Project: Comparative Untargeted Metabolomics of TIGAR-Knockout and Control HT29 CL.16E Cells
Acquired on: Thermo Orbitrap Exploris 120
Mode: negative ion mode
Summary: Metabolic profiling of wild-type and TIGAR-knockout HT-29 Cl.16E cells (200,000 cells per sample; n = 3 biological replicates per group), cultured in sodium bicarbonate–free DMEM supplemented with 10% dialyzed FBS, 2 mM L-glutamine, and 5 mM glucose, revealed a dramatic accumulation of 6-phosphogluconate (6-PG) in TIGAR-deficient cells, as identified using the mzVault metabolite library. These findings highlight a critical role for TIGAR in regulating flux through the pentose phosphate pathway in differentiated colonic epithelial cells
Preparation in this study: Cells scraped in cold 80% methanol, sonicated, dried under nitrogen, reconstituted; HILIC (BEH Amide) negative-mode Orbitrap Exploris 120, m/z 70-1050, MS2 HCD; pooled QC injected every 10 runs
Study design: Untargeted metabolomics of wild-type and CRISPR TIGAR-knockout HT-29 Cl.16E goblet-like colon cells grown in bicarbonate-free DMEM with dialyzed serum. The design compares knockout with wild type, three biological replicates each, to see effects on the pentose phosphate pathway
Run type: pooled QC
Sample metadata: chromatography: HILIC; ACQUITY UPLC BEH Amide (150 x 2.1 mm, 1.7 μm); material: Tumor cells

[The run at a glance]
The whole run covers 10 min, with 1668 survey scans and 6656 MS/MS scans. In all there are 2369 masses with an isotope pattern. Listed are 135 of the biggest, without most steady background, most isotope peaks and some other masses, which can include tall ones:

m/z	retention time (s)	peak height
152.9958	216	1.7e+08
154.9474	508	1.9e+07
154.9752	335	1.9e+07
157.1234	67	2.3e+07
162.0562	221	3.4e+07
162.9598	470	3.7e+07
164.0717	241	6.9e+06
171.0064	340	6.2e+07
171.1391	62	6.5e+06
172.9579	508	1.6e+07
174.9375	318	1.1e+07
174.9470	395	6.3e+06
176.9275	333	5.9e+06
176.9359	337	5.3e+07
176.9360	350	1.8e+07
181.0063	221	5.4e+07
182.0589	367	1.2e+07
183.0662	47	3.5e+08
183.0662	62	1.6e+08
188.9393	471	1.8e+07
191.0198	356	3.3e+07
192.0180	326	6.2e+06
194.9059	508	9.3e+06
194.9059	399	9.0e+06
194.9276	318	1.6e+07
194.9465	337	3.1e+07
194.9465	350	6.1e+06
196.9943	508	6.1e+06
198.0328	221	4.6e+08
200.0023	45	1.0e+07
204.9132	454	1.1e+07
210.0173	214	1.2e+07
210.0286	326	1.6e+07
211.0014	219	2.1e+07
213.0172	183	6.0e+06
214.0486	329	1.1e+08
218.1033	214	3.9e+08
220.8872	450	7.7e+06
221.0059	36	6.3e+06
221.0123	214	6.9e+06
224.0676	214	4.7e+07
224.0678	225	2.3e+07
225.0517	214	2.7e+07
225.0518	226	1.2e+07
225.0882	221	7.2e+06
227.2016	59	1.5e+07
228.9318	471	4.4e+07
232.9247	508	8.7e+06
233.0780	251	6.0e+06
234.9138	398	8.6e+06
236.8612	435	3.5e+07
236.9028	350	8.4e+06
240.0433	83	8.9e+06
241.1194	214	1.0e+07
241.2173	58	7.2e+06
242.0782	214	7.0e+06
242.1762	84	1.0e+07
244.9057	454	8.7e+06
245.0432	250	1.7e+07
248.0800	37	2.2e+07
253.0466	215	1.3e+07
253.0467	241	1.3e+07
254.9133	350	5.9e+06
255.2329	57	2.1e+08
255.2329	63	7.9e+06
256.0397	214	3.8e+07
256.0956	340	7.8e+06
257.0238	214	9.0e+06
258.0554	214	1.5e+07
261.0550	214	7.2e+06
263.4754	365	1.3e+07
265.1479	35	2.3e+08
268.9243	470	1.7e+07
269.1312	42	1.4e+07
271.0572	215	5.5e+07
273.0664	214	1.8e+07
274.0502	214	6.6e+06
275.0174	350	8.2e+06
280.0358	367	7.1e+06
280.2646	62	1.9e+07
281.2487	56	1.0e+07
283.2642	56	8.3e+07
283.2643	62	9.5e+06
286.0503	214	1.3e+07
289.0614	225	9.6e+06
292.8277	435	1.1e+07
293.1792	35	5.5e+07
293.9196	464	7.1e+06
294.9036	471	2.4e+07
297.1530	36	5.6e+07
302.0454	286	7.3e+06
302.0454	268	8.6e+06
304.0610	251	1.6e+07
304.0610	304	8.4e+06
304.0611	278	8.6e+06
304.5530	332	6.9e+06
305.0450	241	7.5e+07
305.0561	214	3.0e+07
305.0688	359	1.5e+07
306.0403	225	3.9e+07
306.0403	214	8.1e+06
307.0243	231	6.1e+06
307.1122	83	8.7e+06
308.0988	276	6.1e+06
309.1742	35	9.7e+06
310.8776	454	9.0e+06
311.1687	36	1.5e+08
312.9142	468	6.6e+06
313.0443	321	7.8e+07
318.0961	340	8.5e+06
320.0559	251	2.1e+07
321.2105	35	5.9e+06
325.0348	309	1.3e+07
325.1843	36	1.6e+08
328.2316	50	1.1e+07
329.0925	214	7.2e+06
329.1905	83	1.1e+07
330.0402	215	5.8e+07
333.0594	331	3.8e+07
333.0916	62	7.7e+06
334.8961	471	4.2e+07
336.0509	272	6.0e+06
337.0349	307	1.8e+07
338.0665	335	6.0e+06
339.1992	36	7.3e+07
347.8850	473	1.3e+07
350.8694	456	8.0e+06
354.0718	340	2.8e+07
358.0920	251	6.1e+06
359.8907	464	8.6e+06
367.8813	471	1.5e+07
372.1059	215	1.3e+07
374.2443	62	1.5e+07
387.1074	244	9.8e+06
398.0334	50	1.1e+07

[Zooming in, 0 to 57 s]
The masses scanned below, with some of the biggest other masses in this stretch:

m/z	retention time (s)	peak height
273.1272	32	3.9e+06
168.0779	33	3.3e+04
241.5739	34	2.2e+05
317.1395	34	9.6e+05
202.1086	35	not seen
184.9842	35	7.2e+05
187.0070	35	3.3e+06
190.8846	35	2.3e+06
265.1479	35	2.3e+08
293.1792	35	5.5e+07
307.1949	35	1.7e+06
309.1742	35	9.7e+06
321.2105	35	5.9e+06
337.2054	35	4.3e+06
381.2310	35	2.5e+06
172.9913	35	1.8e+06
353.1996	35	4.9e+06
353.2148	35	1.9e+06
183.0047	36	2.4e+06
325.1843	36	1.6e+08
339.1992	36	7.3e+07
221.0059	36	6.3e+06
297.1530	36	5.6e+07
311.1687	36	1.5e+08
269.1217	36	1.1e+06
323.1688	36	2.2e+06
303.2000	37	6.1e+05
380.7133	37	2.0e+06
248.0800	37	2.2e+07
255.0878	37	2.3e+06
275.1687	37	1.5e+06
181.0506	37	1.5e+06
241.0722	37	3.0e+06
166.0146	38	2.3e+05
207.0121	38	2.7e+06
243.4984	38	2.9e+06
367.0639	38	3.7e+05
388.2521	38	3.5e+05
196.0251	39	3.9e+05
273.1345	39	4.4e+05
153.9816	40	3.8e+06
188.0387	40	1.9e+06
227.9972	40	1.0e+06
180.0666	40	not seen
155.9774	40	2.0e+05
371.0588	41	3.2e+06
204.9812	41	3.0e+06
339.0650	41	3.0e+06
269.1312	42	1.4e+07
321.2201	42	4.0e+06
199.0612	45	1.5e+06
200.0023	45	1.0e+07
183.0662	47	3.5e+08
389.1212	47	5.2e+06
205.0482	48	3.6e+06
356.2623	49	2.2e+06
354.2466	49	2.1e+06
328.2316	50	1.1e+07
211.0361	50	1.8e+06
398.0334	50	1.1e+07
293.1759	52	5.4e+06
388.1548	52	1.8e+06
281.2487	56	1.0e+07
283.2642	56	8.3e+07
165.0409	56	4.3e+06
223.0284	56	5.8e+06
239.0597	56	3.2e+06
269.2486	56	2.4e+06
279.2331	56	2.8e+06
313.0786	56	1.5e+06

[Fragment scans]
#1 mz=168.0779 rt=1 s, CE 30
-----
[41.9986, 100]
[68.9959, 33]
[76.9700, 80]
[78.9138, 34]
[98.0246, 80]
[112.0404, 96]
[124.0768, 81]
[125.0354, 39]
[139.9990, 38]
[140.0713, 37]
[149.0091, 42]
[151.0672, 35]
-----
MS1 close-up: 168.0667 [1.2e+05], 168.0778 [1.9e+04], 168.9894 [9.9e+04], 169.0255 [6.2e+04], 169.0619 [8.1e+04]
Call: Ion C7H10N3O2-, likely [M-H]- of C7H11N3O2; structure open. The spectrum may be mixed.

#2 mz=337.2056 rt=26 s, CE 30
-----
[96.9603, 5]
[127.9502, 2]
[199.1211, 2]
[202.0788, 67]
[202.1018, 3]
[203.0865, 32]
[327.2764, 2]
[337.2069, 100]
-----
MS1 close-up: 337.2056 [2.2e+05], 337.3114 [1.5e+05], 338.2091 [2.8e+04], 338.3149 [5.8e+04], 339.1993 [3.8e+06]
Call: Probably not a sample metabolite as such: calcium adduct ion, CaC18H33O3-.

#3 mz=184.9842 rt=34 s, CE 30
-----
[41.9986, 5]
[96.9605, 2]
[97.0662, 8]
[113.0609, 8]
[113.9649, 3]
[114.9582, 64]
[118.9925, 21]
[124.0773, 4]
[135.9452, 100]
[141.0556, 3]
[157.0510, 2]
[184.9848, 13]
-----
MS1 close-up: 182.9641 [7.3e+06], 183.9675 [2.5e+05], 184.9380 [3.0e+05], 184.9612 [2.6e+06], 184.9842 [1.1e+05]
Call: No annotation. The spectrum may be mixed.

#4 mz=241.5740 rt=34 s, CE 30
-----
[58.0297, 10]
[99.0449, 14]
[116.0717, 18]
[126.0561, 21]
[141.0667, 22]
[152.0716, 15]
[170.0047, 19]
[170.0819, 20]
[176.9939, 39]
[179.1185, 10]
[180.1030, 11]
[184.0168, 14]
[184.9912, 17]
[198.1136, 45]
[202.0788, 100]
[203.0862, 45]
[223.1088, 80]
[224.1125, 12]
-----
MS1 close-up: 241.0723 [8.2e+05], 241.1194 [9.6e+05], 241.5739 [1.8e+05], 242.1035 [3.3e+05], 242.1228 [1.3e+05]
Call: Unknown. The spectrum may be mixed.

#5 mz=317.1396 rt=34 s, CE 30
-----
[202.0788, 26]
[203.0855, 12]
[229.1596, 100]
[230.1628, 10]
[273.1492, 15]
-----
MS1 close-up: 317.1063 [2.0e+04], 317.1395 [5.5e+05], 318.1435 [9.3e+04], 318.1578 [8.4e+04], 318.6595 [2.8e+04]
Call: Ion formula C18H21O5-; adduct and structure open.
Fragment ions: m/z 229.1596 C16H21O- (loss of C2O4) | m/z 273.1492 C17H21O3- (loss of CO2)

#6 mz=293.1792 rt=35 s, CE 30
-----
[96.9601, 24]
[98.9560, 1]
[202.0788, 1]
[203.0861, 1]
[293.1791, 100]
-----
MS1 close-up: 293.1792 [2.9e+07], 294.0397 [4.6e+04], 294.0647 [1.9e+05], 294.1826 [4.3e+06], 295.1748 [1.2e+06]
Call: Tentatively sodium-tetradecyl-sulfate, CCCCC(CC)CCC(CC(C)C)OS(=O)(=O)O or a related isomer (C14H30O4S, [M-H]-). Class: Organic sulfuric acids and derivatives.
Possible structures for C14H30O4S [M-H]- (probability): sodium-tetradecyl-sulfate, CCCCC(CC)CCC(CC(C)C)OS(=O)(=O)O (0.41) | Myristyl sulfate, CCCCCCCCCCCCCCOS(=O)(=O)O (0.08) | tetradecan-2-yl hydrogen sulfate, CCCCCCCCCCCCC(C)OS(=O)(=O)O (0.03) | none of these (0.48)
Fragment ions: m/z 96.9601 HO4S- | m/z 293.1791 precursor

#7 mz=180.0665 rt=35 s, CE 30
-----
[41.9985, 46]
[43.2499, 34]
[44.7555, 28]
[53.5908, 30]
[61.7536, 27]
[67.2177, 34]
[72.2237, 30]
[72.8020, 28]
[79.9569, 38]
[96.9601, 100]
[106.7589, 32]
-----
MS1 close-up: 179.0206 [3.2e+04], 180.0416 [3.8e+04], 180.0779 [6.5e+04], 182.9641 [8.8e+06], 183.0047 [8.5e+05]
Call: Ion formula probably C9H10NO3-. Much of the strong signal is not assigned to this ion.

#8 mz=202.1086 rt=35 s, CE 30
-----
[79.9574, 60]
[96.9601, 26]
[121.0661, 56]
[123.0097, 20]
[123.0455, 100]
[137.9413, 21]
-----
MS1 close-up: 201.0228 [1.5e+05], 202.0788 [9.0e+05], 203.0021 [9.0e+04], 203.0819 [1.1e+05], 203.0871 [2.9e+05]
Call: Ion formula C9H16NO4-; adduct and structure open.
Fragment ions: m/z 121.0661 C8H9O- | m/z 123.0455 C7H7O2-

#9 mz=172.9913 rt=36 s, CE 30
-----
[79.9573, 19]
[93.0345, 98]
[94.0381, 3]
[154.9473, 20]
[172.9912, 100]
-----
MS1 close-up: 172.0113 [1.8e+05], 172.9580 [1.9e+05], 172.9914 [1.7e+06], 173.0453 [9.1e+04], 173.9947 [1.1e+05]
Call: Phenylsulfate, O=S(=O)(O)Oc1ccccc1; C6H6O4S, [M-H]-. No standard was run.
Possible structures for C6H6O4S [M-H]- (probability): Phenylsulfate, O=S(=O)(O)Oc1ccccc1 (0.93) | none of these (0.07)
Fragment ions: m/z 93.0345 C6H5O- (piece *Oc1ccccc1) | m/z 172.9912 precursor

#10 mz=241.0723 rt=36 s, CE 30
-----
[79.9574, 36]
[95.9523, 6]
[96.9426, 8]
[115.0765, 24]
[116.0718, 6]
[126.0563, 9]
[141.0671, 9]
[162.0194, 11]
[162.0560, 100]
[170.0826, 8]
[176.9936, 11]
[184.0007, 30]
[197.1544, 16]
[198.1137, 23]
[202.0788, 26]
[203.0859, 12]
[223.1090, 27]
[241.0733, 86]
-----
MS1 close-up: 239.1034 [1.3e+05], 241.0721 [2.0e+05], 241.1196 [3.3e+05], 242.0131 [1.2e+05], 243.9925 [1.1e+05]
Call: Likely multiply charged ion. This ion alone may not settle the call. The spectrum may be mixed.

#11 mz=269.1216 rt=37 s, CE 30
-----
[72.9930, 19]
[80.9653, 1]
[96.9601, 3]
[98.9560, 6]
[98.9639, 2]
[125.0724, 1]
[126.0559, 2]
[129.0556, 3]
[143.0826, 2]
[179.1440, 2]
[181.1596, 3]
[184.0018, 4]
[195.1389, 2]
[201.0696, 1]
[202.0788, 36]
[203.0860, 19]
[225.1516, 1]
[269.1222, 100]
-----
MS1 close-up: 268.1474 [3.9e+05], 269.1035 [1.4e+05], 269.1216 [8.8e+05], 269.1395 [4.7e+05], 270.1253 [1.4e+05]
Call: Small ions: 129.0556 C6H9O3-, 126.0559 C6H8NO2-, 72.9930 C2HO3-.

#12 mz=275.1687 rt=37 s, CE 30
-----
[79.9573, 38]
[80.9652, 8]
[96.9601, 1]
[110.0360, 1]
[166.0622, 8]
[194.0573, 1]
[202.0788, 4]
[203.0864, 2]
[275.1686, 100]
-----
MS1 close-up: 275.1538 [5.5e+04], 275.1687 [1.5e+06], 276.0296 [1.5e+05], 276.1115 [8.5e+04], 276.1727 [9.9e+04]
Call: Ion C14H27O3S-, likely [M-H-H2O]- of C14H30O4S; structure open. Class: Organic sulfuric acids and derivatives. This ion alone may not settle the call.
Fragment ions: m/z 80.9652 HO3S- | m/z 275.1686 precursor

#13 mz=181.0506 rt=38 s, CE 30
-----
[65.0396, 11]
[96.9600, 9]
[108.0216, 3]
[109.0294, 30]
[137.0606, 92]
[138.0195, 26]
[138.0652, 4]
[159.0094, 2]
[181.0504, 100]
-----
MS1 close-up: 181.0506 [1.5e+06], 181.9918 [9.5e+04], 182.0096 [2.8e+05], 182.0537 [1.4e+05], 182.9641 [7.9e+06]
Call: Ion C9H9O4-, likely [M-H]- of C9H10O4; structure open.
Fragment ions: m/z 65.0396 C5H5- | m/z 109.0294 C6H5O2- (loss of C3H4O2) | m/z 137.0606 C8H9O2- (loss of CO2) | m/z 181.0504 precursor

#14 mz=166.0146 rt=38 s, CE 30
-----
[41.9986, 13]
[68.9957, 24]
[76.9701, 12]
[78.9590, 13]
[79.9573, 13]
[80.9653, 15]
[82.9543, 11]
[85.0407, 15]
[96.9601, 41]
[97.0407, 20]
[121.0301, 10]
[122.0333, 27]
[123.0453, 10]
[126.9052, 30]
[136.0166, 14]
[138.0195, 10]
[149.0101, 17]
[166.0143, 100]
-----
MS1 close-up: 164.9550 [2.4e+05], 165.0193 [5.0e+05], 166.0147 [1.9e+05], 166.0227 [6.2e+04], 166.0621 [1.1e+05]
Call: Ion formula probably C7H4NO4-. Much of the strong signal is not assigned to this ion. The spectrum may be mixed.

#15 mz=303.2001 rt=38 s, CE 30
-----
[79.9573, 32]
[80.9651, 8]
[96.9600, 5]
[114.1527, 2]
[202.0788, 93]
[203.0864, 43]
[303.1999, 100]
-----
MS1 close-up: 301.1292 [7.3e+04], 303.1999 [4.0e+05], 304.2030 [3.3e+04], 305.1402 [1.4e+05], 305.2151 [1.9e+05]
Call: Ion formula probably C16H31O3S-. This ion alone may not settle the call. Much of the strong signal is not assigned to this ion.

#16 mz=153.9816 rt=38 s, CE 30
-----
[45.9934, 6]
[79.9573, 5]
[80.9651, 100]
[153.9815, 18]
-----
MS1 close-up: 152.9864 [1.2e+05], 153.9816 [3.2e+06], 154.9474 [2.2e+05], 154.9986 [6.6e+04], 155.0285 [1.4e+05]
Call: Ion C2H4NO5S-, likely [M-H]- of C2H5NO5S; structure open. Class: Organic sulfonic acids and derivatives.
Possible structures for C2H5NO5S [M-H]- (probability): 2-nitroethanesulfonic acid, O=[N+]([O-])CCS(=O)(=O)O (0.58) | none of these (0.42)
Fragment ions: m/z 80.9651 HO3S- (loss of C2H3NO2) | m/z 153.9815 precursor

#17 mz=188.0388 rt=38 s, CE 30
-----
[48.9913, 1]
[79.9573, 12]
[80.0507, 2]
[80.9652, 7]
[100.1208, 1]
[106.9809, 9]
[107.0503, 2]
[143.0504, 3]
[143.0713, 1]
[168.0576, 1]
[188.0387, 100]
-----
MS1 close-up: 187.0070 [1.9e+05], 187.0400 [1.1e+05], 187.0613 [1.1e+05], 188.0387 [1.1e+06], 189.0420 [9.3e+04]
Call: Ion formula C7H10NO3S-; adduct and structure open.
Fragment ions: m/z 80.0507 C5H6N- | m/z 80.9652 HO3S- | m/z 106.9809 C2H3O3S- (loss of C5H7N) | m/z 107.0503 C7H7O- (loss of H3NO2S) | m/z 188.0387 precursor

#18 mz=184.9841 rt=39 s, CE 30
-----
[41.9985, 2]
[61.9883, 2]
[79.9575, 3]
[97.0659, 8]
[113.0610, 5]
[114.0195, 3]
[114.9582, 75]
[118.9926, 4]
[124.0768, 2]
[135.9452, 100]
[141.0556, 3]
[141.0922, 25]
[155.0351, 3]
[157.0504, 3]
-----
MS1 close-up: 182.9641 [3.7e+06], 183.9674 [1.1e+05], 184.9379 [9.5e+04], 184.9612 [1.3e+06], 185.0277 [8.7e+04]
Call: Unassigned. The spectrum may be mixed.

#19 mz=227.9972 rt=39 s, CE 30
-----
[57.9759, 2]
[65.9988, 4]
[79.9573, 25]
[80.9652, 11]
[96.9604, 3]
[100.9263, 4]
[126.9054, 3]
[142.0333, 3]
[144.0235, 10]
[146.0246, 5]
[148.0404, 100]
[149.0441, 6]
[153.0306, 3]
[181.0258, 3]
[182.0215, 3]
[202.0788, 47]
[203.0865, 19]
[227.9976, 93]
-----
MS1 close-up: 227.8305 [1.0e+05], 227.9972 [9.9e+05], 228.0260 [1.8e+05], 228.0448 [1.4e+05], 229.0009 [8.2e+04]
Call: Ion C8H6NO5S-, likely [M-H]- of C8H7NO5S; structure open.
Fragment ions: m/z 80.9652 HO3S- | m/z 148.0404 C8H6NO2- (loss of SO3) | m/z 227.9976 precursor

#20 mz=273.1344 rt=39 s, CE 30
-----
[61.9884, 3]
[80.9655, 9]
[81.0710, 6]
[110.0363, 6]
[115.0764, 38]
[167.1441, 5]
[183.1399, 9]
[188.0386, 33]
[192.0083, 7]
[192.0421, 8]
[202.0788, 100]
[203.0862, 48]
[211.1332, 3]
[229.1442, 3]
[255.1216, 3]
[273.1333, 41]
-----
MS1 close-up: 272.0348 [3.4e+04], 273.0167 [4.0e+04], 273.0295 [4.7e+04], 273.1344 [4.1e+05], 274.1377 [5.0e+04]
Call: Small ions: 167.1441 C11H19O-, 115.0764 C6H11O2-, 110.0363 C4H4N3O-, 81.0710 C6H9-.

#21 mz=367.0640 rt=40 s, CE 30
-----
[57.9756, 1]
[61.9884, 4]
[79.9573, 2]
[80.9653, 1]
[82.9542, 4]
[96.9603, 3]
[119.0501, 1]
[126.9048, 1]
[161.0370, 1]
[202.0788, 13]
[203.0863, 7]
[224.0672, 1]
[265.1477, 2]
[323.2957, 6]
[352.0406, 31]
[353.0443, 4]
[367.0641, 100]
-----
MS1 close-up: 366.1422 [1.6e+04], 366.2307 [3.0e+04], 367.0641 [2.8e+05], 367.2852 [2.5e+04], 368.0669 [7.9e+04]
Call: Formula candidates: C20H15O5S- 0.18.

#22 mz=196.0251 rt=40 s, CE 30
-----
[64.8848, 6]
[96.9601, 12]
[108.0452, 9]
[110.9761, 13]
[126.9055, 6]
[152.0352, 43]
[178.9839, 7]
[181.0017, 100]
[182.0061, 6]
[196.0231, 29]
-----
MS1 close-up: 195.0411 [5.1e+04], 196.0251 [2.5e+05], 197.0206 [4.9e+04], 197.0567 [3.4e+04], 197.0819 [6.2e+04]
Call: Ion C8H6NO5-, likely [M-H]- of C8H7NO5; structure open.
Possible structures for C8H7NO5 [M-H]- (probability): 5-Nitrovanillin, COc1cc(C=O)cc([N+](=O)[O-])c1O (0.32) | 4-Hydroxy-3-nitrophenylacetic acid, O=C(O)Cc1ccc(O)c([N+](=O)[O-])c1 (0.05) | none of these (0.63)
Fragment ions: m/z 108.0452 C6H6NO- (loss of C2O4) | m/z 152.0352 C7H6NO3- (loss of CO2) | m/z 196.0231 precursor

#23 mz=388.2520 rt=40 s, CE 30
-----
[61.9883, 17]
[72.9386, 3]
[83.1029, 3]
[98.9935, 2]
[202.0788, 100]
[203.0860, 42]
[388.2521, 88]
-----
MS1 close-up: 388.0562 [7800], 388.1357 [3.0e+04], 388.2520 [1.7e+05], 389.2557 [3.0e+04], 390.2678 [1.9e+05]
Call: Formula candidates: C20H38NO4S- 0.36.

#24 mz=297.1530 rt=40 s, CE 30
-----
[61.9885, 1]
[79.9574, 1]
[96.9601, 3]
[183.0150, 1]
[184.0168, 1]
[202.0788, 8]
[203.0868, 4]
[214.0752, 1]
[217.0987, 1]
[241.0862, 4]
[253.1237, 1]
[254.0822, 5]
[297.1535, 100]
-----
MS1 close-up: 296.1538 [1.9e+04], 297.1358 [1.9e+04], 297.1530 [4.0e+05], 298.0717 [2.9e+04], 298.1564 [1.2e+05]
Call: Ion formula probably C16H25O3S-. A better scan would help confirm this.

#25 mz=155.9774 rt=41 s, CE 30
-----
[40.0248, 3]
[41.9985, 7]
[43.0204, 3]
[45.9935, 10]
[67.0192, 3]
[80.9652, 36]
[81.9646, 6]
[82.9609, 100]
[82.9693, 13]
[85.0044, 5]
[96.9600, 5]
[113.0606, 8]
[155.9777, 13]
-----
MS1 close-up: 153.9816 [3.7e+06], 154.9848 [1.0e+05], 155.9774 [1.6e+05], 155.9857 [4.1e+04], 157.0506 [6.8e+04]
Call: Likely inorganic or metal-containing ion.

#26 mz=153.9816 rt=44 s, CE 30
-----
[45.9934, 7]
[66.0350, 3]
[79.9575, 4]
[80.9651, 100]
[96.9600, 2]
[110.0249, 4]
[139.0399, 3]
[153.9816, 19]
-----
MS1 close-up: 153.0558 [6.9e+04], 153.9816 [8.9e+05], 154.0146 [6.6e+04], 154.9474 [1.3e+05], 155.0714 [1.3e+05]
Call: Ion C2H4NO5S-, likely [M-H]- of C2H5NO5S; structure open. Class: Organic sulfonic acids and derivatives.
Possible structures for C2H5NO5S [M-H]- (probability): 2-nitroethanesulfonic acid, O=[N+]([O-])CCS(=O)(=O)O (0.57) | none of these (0.43)
Fragment ions: m/z 80.9651 HO3S- (loss of C2H3NO2) | m/z 153.9816 precursor

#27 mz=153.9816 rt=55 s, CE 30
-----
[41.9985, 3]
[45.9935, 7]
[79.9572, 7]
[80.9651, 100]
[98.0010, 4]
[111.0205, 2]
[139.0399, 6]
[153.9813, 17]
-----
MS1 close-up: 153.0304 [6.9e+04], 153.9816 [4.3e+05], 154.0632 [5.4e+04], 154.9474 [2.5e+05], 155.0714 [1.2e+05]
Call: Ion C2H4NO5S-, likely [M-H]- of C2H5NO5S; structure open. Class: Organic sulfonic acids and derivatives.
Possible structures for C2H5NO5S [M-H]- (probability): 2-nitroethanesulfonic acid, O=[N+]([O-])CCS(=O)(=O)O (0.57) | none of these (0.43)
Fragment ions: m/z 80.9651 HO3S- (loss of C2H3NO2) | m/z 153.9813 precursor

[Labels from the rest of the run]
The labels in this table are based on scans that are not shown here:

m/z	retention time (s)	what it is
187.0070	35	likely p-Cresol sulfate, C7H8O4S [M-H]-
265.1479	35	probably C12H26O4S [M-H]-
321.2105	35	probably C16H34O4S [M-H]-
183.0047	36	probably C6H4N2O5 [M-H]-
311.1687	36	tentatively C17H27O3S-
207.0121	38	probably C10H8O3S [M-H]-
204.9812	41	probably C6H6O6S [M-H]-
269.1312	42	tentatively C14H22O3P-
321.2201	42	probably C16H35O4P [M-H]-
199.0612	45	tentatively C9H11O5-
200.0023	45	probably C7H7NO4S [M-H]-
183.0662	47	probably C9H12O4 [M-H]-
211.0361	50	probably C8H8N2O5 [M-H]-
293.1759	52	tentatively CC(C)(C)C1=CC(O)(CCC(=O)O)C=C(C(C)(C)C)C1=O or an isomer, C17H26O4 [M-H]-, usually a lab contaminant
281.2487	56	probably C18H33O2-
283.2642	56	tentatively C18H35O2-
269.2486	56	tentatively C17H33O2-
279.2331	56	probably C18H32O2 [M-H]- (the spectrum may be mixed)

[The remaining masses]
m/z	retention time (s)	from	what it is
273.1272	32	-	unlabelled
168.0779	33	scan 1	probably C7H11N3O2 [M-H]- (the spectrum may be mixed)
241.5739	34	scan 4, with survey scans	probably an isotope peak of 241.0722
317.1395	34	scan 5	C18H21O5-
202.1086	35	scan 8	C9H16NO4- (not in the survey scan, so doubtful)
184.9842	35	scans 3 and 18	unlabelled
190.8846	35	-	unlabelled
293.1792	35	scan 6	tentatively sodium-tetradecyl-sulfate or an isomer, C14H30O4S [M-H]-, usually a lab contaminant
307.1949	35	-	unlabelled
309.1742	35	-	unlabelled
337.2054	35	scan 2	probably a calcium adduct ion
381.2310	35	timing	probably [M+CH3COO]- of the molecule that gives 321.2105 (C16H34O4S)
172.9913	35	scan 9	Phenylsulfate, C6H6O4S [M-H]-
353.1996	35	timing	probably [M+CH3COO]- of the molecule that gives 293.1792 (tentatively sodium-tetradecyl-sulfate or an isomer), usually a lab contaminant
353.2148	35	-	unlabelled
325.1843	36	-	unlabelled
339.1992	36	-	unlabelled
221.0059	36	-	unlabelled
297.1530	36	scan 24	tentatively C16H25O3S-
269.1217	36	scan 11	unlabelled
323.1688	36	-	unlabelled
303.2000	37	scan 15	tentatively C16H31O3S- (the spectrum may be mixed)
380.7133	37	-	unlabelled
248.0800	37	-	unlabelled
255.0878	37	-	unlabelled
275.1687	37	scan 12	probably C14H30O4S [M-H-H2O]-
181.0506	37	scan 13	probably C9H10O4 [M-H]-
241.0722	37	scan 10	probably a multiply charged ion
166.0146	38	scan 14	tentatively C7H4NO4- (the spectrum may be mixed)
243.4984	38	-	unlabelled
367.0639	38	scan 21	unlabelled
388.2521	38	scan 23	unlabelled
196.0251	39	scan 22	probably C8H7NO5 [M-H]-
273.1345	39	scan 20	unlabelled
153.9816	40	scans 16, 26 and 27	probably C2H5NO5S [M-H]-
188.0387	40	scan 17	C7H10NO3S-
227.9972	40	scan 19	probably C8H7NO5S [M-H]-
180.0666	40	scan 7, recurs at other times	tentatively C9H10NO3- (the spectrum may be mixed) (not in the survey scan, so doubtful) (perhaps background, or a peak's tail)
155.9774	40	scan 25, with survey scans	probably an isotope peak of 153.9816
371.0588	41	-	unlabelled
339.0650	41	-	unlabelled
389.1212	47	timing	probably [2M+Na-2H]- of the molecule that gives 183.0662 (C9H12O4)
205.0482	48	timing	probably [M+Na-2H]- of the molecule that gives 183.0662 (C9H12O4)
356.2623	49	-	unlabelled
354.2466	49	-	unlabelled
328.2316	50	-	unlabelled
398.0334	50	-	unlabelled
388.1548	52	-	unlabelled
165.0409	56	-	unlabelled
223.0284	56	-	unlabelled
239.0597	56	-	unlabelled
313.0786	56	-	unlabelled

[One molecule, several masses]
- At 35 s, 2 masses probably come from one molecule, tentatively sodium-tetradecyl-sulfate or an isomer (C14H30O4S), usually a lab contaminant: 293.1792 [M-H]- and 353.1996 [M+CH3COO]-.
- At 35 s, 2 masses probably come from one molecule, C16H34O4S: 321.2105 [M-H]- and 381.2310 [M+CH3COO]-.
- At 47 s, 3 masses probably come from one molecule, C9H12O4: 183.0662 [M-H]-, 205.0482 [M+Na-2H]- and 389.1212 [2M+Na-2H]-.